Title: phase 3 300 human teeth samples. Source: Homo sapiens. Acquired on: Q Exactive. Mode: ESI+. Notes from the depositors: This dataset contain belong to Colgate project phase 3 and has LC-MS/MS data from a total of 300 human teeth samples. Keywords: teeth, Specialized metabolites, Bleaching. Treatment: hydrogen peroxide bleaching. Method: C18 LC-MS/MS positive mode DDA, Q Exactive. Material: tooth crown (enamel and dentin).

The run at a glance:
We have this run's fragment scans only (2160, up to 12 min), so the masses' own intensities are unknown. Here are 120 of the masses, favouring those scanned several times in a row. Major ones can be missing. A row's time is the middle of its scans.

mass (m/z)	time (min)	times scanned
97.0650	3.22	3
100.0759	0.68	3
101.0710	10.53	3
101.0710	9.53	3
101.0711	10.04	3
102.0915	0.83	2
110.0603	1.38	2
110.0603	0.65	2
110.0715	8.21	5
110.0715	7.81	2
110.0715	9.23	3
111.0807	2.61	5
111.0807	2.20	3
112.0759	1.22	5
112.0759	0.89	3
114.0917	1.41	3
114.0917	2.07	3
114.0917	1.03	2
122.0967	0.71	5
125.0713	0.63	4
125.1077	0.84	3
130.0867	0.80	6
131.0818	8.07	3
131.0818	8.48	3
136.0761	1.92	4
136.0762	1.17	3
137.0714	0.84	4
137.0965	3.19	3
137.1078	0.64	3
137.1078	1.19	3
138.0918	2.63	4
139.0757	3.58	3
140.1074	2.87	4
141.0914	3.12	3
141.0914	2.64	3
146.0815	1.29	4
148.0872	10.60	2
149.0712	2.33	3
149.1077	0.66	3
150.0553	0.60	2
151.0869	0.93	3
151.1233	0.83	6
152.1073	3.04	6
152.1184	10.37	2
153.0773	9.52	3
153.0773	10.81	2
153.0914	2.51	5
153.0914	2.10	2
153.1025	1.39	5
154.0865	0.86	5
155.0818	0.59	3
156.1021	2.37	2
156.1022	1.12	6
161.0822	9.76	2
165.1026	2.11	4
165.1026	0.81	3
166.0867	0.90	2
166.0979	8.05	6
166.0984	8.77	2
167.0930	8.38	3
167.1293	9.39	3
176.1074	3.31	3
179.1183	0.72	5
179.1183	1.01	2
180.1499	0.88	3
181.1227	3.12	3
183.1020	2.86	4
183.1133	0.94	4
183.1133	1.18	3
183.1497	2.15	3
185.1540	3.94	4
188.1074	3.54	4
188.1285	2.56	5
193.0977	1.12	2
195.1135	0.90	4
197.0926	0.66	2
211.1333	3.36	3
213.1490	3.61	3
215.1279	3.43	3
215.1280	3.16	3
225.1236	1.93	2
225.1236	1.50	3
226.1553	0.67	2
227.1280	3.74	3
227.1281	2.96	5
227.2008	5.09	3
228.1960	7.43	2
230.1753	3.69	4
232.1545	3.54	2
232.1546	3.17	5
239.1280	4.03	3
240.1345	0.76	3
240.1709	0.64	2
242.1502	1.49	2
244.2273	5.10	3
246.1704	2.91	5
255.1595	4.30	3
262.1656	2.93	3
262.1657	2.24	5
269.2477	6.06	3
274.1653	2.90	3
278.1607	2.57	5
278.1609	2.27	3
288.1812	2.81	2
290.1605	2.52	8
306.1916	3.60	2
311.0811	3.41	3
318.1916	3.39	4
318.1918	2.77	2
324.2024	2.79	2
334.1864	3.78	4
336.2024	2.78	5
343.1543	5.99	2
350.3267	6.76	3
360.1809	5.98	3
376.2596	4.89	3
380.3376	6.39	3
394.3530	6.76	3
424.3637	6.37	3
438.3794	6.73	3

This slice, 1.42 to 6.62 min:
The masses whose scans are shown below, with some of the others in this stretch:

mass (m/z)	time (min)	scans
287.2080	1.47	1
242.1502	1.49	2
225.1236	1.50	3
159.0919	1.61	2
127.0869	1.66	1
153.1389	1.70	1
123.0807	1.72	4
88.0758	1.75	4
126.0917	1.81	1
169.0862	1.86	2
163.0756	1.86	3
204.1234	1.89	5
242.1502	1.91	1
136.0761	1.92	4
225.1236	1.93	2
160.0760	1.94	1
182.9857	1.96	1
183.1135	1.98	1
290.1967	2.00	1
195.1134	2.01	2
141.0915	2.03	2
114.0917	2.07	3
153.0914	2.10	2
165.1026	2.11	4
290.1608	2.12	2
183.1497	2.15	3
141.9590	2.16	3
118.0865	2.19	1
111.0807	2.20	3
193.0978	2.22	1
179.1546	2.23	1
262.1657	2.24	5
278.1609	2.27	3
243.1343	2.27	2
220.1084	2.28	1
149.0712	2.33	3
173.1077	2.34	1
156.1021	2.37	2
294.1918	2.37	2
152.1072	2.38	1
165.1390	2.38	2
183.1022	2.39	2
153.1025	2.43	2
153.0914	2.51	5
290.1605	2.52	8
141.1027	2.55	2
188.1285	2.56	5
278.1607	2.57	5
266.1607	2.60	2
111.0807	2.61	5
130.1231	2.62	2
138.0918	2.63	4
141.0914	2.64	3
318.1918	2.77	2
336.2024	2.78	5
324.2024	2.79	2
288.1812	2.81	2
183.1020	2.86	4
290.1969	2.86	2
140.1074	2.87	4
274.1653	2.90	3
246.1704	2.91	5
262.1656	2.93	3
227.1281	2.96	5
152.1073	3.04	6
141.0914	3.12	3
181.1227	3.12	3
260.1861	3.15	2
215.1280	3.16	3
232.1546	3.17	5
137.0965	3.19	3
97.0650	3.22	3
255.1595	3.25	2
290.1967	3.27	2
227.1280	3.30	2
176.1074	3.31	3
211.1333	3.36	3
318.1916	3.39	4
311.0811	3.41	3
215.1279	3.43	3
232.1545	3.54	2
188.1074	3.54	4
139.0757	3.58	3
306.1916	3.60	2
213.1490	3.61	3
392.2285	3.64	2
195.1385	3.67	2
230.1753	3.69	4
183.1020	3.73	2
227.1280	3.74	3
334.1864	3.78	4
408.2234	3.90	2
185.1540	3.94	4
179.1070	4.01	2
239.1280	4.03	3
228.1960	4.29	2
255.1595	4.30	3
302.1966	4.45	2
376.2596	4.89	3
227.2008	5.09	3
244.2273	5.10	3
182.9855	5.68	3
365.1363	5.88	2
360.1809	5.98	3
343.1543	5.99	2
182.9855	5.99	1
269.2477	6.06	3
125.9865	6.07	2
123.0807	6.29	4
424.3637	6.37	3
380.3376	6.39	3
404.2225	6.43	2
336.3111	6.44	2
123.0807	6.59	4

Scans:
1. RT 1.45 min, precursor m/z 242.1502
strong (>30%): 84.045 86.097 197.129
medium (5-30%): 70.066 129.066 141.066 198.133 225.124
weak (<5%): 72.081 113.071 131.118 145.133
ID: Fragment formulas: 197.129 C10H17N2O2+, 141.066 C6H9N2O2+, 129.066 C5H9N2O2+, 86.097 C5H12N+, 84.045 C4H6NO+, 70.066 C4H8N+. Tentatively CC(C)CC1NC(=O)C(CCC(N)=O)NC1=O or a related isomer (C11H19N3O3, [M+H]+). Likely class: Carboxylic acids and derivatives.

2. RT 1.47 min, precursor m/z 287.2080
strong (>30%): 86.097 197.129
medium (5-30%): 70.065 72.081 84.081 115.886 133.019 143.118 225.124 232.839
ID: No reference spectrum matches. Formula candidates: C13H27N4O3+ 0.78. If right, neutral C13H26N4O3, [M+H]+. Assuming C13H27N4O3+: fragments: 197.129 C10H17N2O2+, 86.097 C5H12N+.

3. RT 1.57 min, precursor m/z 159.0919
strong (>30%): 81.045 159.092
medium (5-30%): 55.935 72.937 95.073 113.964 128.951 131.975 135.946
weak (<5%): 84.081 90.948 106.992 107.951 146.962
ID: Likely formula C10H10N2 ([M+H]+, ion C10H11N2+).

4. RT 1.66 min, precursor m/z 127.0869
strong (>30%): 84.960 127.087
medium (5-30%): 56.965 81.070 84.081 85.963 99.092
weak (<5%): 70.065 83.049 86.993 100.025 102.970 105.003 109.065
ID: Best ion formula, uncertain: C6H11N2O+.

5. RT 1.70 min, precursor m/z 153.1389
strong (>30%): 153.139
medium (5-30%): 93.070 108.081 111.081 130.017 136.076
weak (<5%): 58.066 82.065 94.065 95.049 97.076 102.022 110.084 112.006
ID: Assigned product ions: 108.081 C7H10N+, 97.076 C5H9N2+, 93.070 C7H9+. Ion formula C9H17N2+; adduct and structure open.

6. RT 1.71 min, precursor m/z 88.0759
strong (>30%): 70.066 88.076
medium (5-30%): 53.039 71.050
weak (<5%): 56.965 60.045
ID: Likely formula C4H9NO ([M+H]+, ion C4H10NO+). A better scan would help confirm this.
Structure candidates for C4H9NO [M+H]+, most likely first: 3-iminobutan-2-ol, CC(=N)C(C)O: 12% | 4-iminobutan-2-ol, CC(O)CC=N: 7% | 4-iminobutan-1-ol, N=CCCCO: 5% | not listed: 76%

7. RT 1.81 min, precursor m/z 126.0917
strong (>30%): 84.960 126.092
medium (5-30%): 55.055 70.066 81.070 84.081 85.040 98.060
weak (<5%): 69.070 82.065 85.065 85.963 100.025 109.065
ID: Fragment formulas: 81.070 C6H9+, 55.055 C4H7+. Best ion formula, uncertain: C7H12NO+.

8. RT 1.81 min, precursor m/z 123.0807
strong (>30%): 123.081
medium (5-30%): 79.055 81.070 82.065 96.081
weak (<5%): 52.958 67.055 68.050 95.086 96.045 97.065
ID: Assigned ions: 95.086 C7H11+, 81.070 C6H9+, 79.055 C6H7+, 67.055 C5H7+. Likely formula C8H10O ([M+H]+, ion C8H11O+).

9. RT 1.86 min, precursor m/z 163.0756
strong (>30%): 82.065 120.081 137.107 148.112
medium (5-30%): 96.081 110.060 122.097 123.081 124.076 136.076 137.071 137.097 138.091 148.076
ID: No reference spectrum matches. Formula: undetermined. Low-mass fragments fit 123.081 C8H11O+, 82.065 C5H8N+.

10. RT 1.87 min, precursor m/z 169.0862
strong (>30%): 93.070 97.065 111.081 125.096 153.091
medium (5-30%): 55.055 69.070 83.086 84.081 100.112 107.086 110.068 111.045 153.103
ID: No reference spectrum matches. Formula: undetermined. Precursor loses CO2 to 125.096, C3H2O3 to 83.086. Low-mass fragments fit 125.096 C8H13O+, 111.081 C7H11O+, 107.086 C8H11+, 97.065 C6H9O+, 93.070 C7H9+.

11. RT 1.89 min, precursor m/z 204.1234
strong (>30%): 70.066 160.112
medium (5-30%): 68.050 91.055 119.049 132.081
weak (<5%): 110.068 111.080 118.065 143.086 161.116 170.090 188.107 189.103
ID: Ion formula C9H18NO4+; adduct and structure open. A better scan would help confirm this.

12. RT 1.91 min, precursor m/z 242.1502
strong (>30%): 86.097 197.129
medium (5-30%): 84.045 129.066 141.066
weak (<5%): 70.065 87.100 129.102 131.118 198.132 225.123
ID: Fragments: 197.129 C10H17N2O2+, 129.066 C5H9N2O2+, 86.097 C5H12N+, 84.045 C4H6NO+. Tentatively CC(C)CC1NC(=O)C(CCC(N)=O)NC1=O or a related isomer (C11H19N3O3, [M+H]+). Likely class: Carboxylic acids and derivatives.

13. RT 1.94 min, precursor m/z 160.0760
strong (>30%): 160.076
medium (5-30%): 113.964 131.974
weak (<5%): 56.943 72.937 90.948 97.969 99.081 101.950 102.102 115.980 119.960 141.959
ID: Best ion formula, uncertain: C10H10NO+. A better scan would help confirm this.

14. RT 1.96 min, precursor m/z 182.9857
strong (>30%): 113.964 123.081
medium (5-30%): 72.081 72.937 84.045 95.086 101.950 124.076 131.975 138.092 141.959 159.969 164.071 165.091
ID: Probably not a sample metabolite as such: iron adduct ion, FeC5H7N2O2+.

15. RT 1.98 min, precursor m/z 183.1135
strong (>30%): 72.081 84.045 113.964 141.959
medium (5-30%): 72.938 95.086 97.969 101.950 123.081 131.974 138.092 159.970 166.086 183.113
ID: Best ion formula, uncertain: C9H15N2O2+. A better scan would help confirm this.

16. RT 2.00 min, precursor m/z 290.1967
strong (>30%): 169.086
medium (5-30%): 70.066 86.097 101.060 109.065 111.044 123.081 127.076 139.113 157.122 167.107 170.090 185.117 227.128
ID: Peaks explained: 127.076 C7H11O2+, 101.060 C5H9O2+. Best ion formula, uncertain: C14H28NO5+.

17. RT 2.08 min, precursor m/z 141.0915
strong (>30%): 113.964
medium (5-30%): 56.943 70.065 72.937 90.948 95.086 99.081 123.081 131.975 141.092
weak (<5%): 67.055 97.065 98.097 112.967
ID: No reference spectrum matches. Formula: undetermined. Precursor loses H2O to 123.081, C2H2O to 99.081, CH2O2 to 95.086. Low-mass fragments fit 123.081 C8H11O+, 99.081 C6H11O+, 95.086 C7H11+, 70.065 C4H8N+.

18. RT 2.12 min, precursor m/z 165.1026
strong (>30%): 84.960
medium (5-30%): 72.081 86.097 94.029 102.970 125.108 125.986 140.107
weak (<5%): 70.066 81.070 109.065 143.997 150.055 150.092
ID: Assigned ions: 94.029 C5H4NO+, 72.081 C4H10N+, 70.066 C4H8N+. Best ion formula, uncertain: C9H13N2O+. Some main peaks are unassigned, so the spectrum may be mixed.

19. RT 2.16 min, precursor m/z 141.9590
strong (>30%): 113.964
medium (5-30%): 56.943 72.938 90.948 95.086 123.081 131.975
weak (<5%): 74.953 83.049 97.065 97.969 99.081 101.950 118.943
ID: Probably not a sample metabolite as such: iron adduct ion, FeC3H4NO2+.

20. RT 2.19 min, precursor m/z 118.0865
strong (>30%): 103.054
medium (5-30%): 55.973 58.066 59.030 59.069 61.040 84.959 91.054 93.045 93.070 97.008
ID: Best ion formula, uncertain: C5H12NO2+. A better scan would help confirm this. Some main peaks are unassigned, so the spectrum may be mixed.

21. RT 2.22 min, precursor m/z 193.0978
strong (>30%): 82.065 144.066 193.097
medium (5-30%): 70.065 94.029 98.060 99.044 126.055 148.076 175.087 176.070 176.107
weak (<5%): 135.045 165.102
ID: Assigned ions: 94.029 C5H4NO+, 82.065 C5H8N+. Best ion formula, uncertain: C10H13N2O2+.

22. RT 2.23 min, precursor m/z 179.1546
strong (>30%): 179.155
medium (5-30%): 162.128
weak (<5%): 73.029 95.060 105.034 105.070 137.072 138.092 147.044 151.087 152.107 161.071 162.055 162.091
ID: Assigned product ions: 162.128 C11H16N+, 95.060 C5H7N2+. Best ion formula, uncertain: C11H19N2+.

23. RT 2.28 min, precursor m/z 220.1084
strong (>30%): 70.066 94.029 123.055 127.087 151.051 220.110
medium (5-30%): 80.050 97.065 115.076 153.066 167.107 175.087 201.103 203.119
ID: Fragment formulas: 151.051 C7H7N2O2+, 127.087 C6H11N2O+, 70.066 C4H8N+. Likely formula C11H13N3O2 ([M+H]+, ion C11H14N3O2+). Likely class: Carboxylic acids and derivatives.
Structure candidates for C11H13N3O2 [M+H]+, most likely first: O=C(c1ccc[nH]1)N1CC(=O)N(C2CC2)C1 (in silico): 13% | not listed: 87%

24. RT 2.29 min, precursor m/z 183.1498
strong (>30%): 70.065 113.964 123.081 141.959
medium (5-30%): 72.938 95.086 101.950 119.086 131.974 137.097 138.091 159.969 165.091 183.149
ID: Assigned ions: 123.081 C8H11O+, 95.086 C7H11+, 70.065 C4H8N+. Best ion formula, uncertain: C10H19N2O+.

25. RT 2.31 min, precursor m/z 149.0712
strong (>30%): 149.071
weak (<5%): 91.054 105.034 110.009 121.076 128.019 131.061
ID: Peaks explained: 131.061 C8H7N2+, 121.076 C7H9N2+, 105.034 C7H5O+, 91.054 C7H7+. Likely formula C8H8N2O ([M+H]+, ion C8H9N2O+).

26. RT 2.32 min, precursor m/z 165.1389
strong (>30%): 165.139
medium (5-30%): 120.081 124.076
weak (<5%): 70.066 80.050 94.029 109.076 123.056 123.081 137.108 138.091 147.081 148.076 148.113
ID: Fragments: 120.081 C8H10N+, 70.066 C4H8N+. Best ion formula, uncertain: C10H17N2+.

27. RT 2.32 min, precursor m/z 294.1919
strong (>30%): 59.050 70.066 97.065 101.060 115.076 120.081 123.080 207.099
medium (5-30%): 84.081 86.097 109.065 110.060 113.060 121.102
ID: Best ion formula, uncertain: C13H28NO6+. A better scan would help confirm this.

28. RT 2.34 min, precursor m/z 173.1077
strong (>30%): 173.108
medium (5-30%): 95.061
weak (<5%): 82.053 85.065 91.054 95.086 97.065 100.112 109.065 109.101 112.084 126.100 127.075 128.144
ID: Fragment formulas: 95.086 C7H11+, 95.061 C5H7N2+, 91.054 C7H7+. Ion formula C11H13N2+; adduct and structure open.

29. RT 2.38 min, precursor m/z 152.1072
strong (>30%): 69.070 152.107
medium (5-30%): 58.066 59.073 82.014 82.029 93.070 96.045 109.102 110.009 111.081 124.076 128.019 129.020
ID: Fragments: 111.081 C7H11O+, 96.045 C5H6NO+, 69.070 C5H9+. Best ion formula, uncertain: C9H14NO+.

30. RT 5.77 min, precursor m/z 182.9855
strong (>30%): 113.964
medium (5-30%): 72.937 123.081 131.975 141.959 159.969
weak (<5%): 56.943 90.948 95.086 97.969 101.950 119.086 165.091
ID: Reads as inorganic or metal-containing ion.

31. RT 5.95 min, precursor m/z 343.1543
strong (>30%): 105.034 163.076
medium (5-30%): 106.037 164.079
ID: Peaks explained: 163.076 C10H11O2+, 105.034 C7H5O+. [M+H]+ of C20H22O5; best candidate, uncertain: Di(propylene glycol) dibenzoate, CC(COCC(C)OC(=O)c1ccccc1)OC(=O)c1ccccc1. Likely class: Benzene and substituted derivatives.
Structure candidates for C20H22O5 [M+H]+, most likely first: Di(propylene glycol) dibenzoate, CC(COCC(C)OC(=O)c1ccccc1)OC(=O)c1ccccc1: 61% | 2-(2-benzoyloxypropoxy)propyl benzoate, CC(COC(=O)c1ccccc1)OCC(C)OC(=O)c1ccccc1: 11% | 3-(3-benzoyloxypropoxy)propyl benzoate, O=C(OCCCOCCCOC(=O)c1ccccc1)c1ccccc1: 10% | 2-(1-benzoyloxypropan-2-yloxy)propyl benzoate, CC(COC(=O)c1ccccc1)OC(C)COC(=O)c1ccccc1: 9% | not listed: 9%

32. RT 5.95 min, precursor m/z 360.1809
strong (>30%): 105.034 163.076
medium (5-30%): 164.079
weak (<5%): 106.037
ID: Comes out with scan 31, and together they fit one molecule, C20H22O5, as [M+H]+ there and [M+NH4]+ here. Assigned product ions: 163.076 C10H11O2+, 105.034 C7H5O+. [M+NH4]+ of C20H22O5; best candidate, uncertain: Di(propylene glycol) dibenzoate, CC(COCC(C)OC(=O)c1ccccc1)OC(=O)c1ccccc1. Likely class: Benzene and substituted derivatives.
Structure candidates for C20H22O5 [M+NH4]+, most likely first: Di(propylene glycol) dibenzoate, CC(COCC(C)OC(=O)c1ccccc1)OC(=O)c1ccccc1: 63% | 2-(2-benzoyloxypropoxy)propyl benzoate, CC(COC(=O)c1ccccc1)OCC(C)OC(=O)c1ccccc1: 14% | 2-(1-benzoyloxypropan-2-yloxy)propyl benzoate, CC(COC(=O)c1ccccc1)OC(C)COC(=O)c1ccccc1: 6% | 3-(3-benzoyloxypropoxy)propyl benzoate, O=C(OCCCOCCCOC(=O)c1ccccc1)c1ccccc1: 4% | not listed: 13%

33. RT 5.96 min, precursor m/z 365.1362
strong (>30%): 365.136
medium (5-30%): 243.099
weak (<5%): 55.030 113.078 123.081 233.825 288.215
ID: Assigned product ions: 243.099 C13H16NaO3+, 123.081 C8H11O+. Best ion formula, uncertain: C20H22NaO5+.

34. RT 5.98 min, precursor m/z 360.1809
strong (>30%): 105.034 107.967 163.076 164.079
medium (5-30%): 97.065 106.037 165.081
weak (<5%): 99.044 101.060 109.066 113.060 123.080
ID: Comes out with scan 31, and the two masses fit one molecule, C20H22O5, as [M+H]+ there and [M+NH4]+ here. So this ion is probably C20H26NO5+.

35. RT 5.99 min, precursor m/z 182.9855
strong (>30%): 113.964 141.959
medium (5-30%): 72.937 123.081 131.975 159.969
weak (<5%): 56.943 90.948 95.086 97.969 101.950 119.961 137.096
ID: Reads as inorganic or metal-containing ion.

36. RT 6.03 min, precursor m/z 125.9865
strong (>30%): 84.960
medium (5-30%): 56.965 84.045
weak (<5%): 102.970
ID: Probably not a sample metabolite as such: calcium adduct ion, CaC3H4NO2+.

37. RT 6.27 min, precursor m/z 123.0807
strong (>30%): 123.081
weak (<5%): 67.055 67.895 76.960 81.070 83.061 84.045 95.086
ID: Peaks explained: 95.086 C7H11+, 81.070 C6H9+, 67.055 C5H7+. Best ion formula, uncertain: C8H11O+.

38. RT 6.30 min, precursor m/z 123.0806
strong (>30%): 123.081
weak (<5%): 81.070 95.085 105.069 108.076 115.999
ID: Fragment formulas: 95.085 C7H11+, 81.070 C6H9+. Likely formula C8H10O ([M+H]+, ion C8H11O+).
Structure candidates for C8H10O [M+H]+, most likely first: 6-ethenylcyclohex-3-en-1-one, C=CC1CC=CCC1=O: 18% | oct-4-en-1-yn-3-one, C#CC(=O)C=CCCC: 11% | 1,5-dimethylbicyclo[3.1.0]hex-3-en-2-one, CC12C=CC(=O)C1(C)C2: 10% | not listed: 61%

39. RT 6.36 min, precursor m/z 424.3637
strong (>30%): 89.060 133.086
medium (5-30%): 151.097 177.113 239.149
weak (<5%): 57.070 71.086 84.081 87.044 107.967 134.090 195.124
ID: Assigned ions: 239.149 C10H23O6+, 151.097 C6H15O4+. [M+NH4]+ of C22H46O6; probably Laureth-5, CCCCCCCCCCCCOCCOCCOCCOCCOCCO or a near isomer. Likely class: Organooxygen compounds.
Structure candidates for C22H46O6 [M+NH4]+, most likely first: Laureth-5, CCCCCCCCCCCCOCCOCCOCCOCCOCCO: 49% | CCCCCCCCCCC(C)OCCOCCOCCOCCOCCO: 17% | CCCCCCCCCC(CC)OCCOCCOCCOCCOCCO: 9% | CCCCCCCC(CCCC)OCCOCCOCCOCCOCCO: 4% | not listed: 21%

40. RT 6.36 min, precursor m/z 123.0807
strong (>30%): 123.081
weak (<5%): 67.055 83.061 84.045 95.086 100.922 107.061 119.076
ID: Assigned ions: 95.086 C7H11+, 67.055 C5H7+. Best ion formula, uncertain: C8H11O+.

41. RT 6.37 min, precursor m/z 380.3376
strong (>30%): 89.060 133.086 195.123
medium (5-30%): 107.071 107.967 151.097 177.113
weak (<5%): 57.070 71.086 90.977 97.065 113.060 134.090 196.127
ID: Assigned ions: 195.123 C8H19O5+, 107.071 C4H11O3+. Tentatively 3,6,9,12-Tetraoxatetracosan-1-ol, CCCCCCCCCCCCOCCOCCOCCOCCO or a related isomer (C20H42O5, [M+NH4]+).

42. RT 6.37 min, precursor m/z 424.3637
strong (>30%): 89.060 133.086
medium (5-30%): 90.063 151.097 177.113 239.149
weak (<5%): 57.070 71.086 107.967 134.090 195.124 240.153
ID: Assigned ions: 239.149 C10H23O6+, 151.097 C6H15O4+. [M+NH4]+ of C22H46O6; probably Laureth-5, CCCCCCCCCCCCOCCOCCOCCOCCOCCO or a near isomer. Likely class: Organooxygen compounds.
Structure candidates for C22H46O6 [M+NH4]+, most likely first: Laureth-5, CCCCCCCCCCCCOCCOCCOCCOCCOCCO: 49% | CCCCCCCCCCC(C)OCCOCCOCCOCCOCCO: 17% | CCCCCCCCCC(CC)OCCOCCOCCOCCOCCO: 9% | CCCCCCCC(CCCC)OCCOCCOCCOCCOCCO: 4% | not listed: 21%

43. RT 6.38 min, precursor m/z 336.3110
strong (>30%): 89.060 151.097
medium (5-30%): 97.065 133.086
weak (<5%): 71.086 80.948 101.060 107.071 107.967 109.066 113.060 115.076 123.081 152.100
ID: Fragments: 151.097 C6H15O4+, 107.071 C4H11O3+, 97.065 C6H9O+. [M+NH4]+ of C18H38O4; probably Triethylene Glycol Monododecyl Ether, CCCCCCCCCCCCOCCOCCOCCO or a near isomer. Likely class: Organooxygen compounds.

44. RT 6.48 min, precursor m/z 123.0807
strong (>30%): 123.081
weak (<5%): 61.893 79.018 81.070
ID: Likely formula C8H10O ([M+H]+, ion C8H11O+).
Structure candidates for C8H10O [M+H]+, most likely first: 4-Methylbenzyl alcohol, Cc1ccc(CO)cc1: 22% | not listed: 78%

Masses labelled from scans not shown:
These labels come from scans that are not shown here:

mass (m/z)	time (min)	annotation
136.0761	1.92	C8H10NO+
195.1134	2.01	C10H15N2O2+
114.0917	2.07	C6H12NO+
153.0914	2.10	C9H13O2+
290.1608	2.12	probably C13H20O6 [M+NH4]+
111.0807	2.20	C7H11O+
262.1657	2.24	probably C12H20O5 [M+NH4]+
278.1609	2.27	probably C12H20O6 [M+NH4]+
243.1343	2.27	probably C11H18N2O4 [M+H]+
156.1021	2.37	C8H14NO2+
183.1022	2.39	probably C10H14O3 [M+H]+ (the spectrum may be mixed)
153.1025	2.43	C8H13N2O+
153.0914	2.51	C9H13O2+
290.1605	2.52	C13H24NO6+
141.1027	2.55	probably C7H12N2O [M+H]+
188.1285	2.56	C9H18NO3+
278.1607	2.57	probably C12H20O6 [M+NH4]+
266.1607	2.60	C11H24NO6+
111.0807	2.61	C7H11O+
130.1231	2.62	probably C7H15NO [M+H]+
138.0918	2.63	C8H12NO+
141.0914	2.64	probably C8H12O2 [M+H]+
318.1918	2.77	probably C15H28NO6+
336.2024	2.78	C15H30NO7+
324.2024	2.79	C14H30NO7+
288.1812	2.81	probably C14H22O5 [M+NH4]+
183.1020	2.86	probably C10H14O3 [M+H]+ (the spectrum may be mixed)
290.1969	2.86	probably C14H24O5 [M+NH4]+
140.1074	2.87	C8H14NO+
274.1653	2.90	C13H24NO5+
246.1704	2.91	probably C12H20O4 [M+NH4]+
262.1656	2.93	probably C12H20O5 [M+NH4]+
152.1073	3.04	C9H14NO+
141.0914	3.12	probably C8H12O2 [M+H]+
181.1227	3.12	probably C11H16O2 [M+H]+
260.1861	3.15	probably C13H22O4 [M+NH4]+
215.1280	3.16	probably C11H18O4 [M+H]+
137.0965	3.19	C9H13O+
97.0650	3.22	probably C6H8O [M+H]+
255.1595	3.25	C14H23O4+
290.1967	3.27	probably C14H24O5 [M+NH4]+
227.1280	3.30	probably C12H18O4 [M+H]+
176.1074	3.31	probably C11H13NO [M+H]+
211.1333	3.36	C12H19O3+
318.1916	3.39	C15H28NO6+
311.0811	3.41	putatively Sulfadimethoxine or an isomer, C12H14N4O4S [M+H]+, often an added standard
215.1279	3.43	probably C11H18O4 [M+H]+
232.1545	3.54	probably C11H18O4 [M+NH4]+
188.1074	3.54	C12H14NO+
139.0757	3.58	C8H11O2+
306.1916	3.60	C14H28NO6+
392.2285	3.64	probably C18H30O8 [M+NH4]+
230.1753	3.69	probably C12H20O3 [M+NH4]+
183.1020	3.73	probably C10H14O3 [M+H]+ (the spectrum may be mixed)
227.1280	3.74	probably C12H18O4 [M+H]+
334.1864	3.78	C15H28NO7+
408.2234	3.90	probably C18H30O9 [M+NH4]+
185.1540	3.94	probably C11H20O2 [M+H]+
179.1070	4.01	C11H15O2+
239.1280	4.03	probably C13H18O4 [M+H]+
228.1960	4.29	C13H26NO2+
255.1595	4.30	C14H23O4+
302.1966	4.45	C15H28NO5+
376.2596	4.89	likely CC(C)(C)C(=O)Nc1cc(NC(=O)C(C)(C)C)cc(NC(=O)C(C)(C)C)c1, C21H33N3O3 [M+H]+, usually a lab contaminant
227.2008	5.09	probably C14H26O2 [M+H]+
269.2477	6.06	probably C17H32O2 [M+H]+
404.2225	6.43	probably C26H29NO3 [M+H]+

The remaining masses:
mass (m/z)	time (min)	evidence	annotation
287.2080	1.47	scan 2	unknown
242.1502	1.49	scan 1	tentatively CC(C)CC1NC(=O)C(CCC(N)=O)NC1=O or an isomer, C11H19N3O3 [M+H]+
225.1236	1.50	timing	probably [M+H-NH3]+ of the molecule that gives 242.1502 (tentatively CC(C)CC1NC(=O)C(CCC(N)=O)NC1=O or an isomer)
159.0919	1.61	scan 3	probably C10H10N2 [M+H]+
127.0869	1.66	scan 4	tentatively C6H11N2O+
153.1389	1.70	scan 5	probably C9H17N2+
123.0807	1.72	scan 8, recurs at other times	probably C8H10O [M+H]+ (perhaps background, or a peak's tail)
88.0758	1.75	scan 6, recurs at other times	probably C4H9NO [M+H]+ (perhaps background, or a peak's tail)
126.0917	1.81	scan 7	tentatively C7H12NO+
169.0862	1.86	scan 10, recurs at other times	unknown (perhaps background, or a peak's tail)
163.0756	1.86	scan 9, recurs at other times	unknown (perhaps background, or a peak's tail)
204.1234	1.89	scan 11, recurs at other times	probably C9H18NO4+ (perhaps background, or a peak's tail)
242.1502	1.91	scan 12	tentatively CC(C)CC1NC(=O)C(CCC(N)=O)NC1=O or an isomer, C11H19N3O3 [M+H]+
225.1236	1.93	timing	probably [M+H-NH3]+ of the molecule that gives 242.1502 (tentatively CC(C)CC1NC(=O)C(CCC(N)=O)NC1=O or an isomer)
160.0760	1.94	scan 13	tentatively C10H10NO+
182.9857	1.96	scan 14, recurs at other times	probably an iron adduct ion (perhaps background, or a peak's tail)
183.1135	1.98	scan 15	tentatively C9H15N2O2+
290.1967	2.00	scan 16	tentatively C14H28NO5+
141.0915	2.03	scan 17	unknown
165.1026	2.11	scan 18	tentatively C9H13N2O+ (the spectrum may be mixed)
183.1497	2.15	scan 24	tentatively C10H19N2O+
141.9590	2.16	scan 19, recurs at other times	probably an iron adduct ion (perhaps background, or a peak's tail)
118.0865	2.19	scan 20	tentatively C5H12NO2+ (the spectrum may be mixed)
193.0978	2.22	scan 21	tentatively C10H13N2O2+
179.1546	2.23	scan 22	tentatively C11H19N2+
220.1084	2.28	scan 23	probably C11H13N3O2 [M+H]+
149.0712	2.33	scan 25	probably C8H8N2O [M+H]+
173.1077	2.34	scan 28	probably C11H13N2+
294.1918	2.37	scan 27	tentatively C13H28NO6+
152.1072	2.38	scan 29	tentatively C9H14NO+
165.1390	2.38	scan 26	tentatively C10H17N2+
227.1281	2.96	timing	probably [M+H-H2O]+ of the molecule that gives 262.1656 (C12H20O5)
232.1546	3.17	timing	probably [M+NH4]+ of the molecule that gives 215.1280 (C11H18O4)
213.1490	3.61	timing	probably [M+H]+ of the molecule that gives 230.1753 (C12H20O3)
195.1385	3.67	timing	probably [M+H-H2O]+ of the molecule that gives 230.1753 (C12H20O3)
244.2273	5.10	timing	probably [M+NH4]+ of the molecule that gives 227.2008 (C14H26O2)
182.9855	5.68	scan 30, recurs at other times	probably an inorganic or metal-containing ion (perhaps background, or a peak's tail)
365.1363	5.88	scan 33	tentatively C20H22NaO5+
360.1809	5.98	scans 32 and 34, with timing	probably [M+NH4]+ of the molecule that gives 343.1543 (tentatively Di(propylene glycol) dibenzoate), usually a lab contaminant
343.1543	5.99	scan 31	tentatively Di(propylene glycol) dibenzoate, C20H22O5 [M+H]+, usually a lab contaminant
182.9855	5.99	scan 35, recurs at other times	probably an inorganic or metal-containing ion (perhaps background, or a peak's tail)
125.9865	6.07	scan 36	probably a calcium adduct ion
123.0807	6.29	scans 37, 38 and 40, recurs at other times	probably C8H10O [M+H]+ (perhaps background, or a peak's tail)
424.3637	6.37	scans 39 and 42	likely Laureth-5 or an isomer, C22H46O6 [M+NH4]+, usually a lab contaminant
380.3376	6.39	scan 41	tentatively 3,6,9,12-Tetraoxatetracosan-1-ol or an isomer, C20H42O5 [M+NH4]+, usually a lab contaminant
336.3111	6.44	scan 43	likely Triethylene Glycol Monododecyl Ether or an isomer, C18H38O4 [M+NH4]+, usually a lab contaminant
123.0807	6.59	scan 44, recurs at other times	probably C8H10O [M+H]+ (perhaps background, or a peak's tail)

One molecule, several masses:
- At 1.49 min, 2 masses probably come from one molecule, tentatively CC(C)CC1NC(=O)C(CCC(N)=O)NC1=O or an isomer (C11H19N3O3): 242.1502 [M+H]+ and 225.1236 [M+H-NH3]+.
- At 1.91 min, 2 masses probably come from one molecule, tentatively CC(C)CC1NC(=O)C(CCC(N)=O)NC1=O or an isomer (C11H19N3O3): 242.1502 [M+H]+ and 225.1236 [M+H-NH3]+.
- At 2.93 min, 2 masses probably come from one molecule, C12H20O5: 262.1656 [M+NH4]+ and 227.1281 [M+H-H2O]+.
- At 3.16 min, 2 masses probably come from one molecule, C11H18O4: 215.1280 [M+H]+ and 232.1546 [M+NH4]+.
- At 3.69 min, 3 masses probably come from one molecule, C12H20O3: 230.1753 [M+NH4]+, 213.1490 [M+H]+ and 195.1385 [M+H-H2O]+.
- At 5.09 min, 2 masses probably come from one molecule, C14H26O2: 227.2008 [M+H]+ and 244.2273 [M+NH4]+.
- At 5.99 min, 2 masses probably come from one molecule, tentatively Di(propylene glycol) dibenzoate (C20H22O5), usually a lab contaminant: 343.1543 [M+H]+ and 360.1809 [M+NH4]+.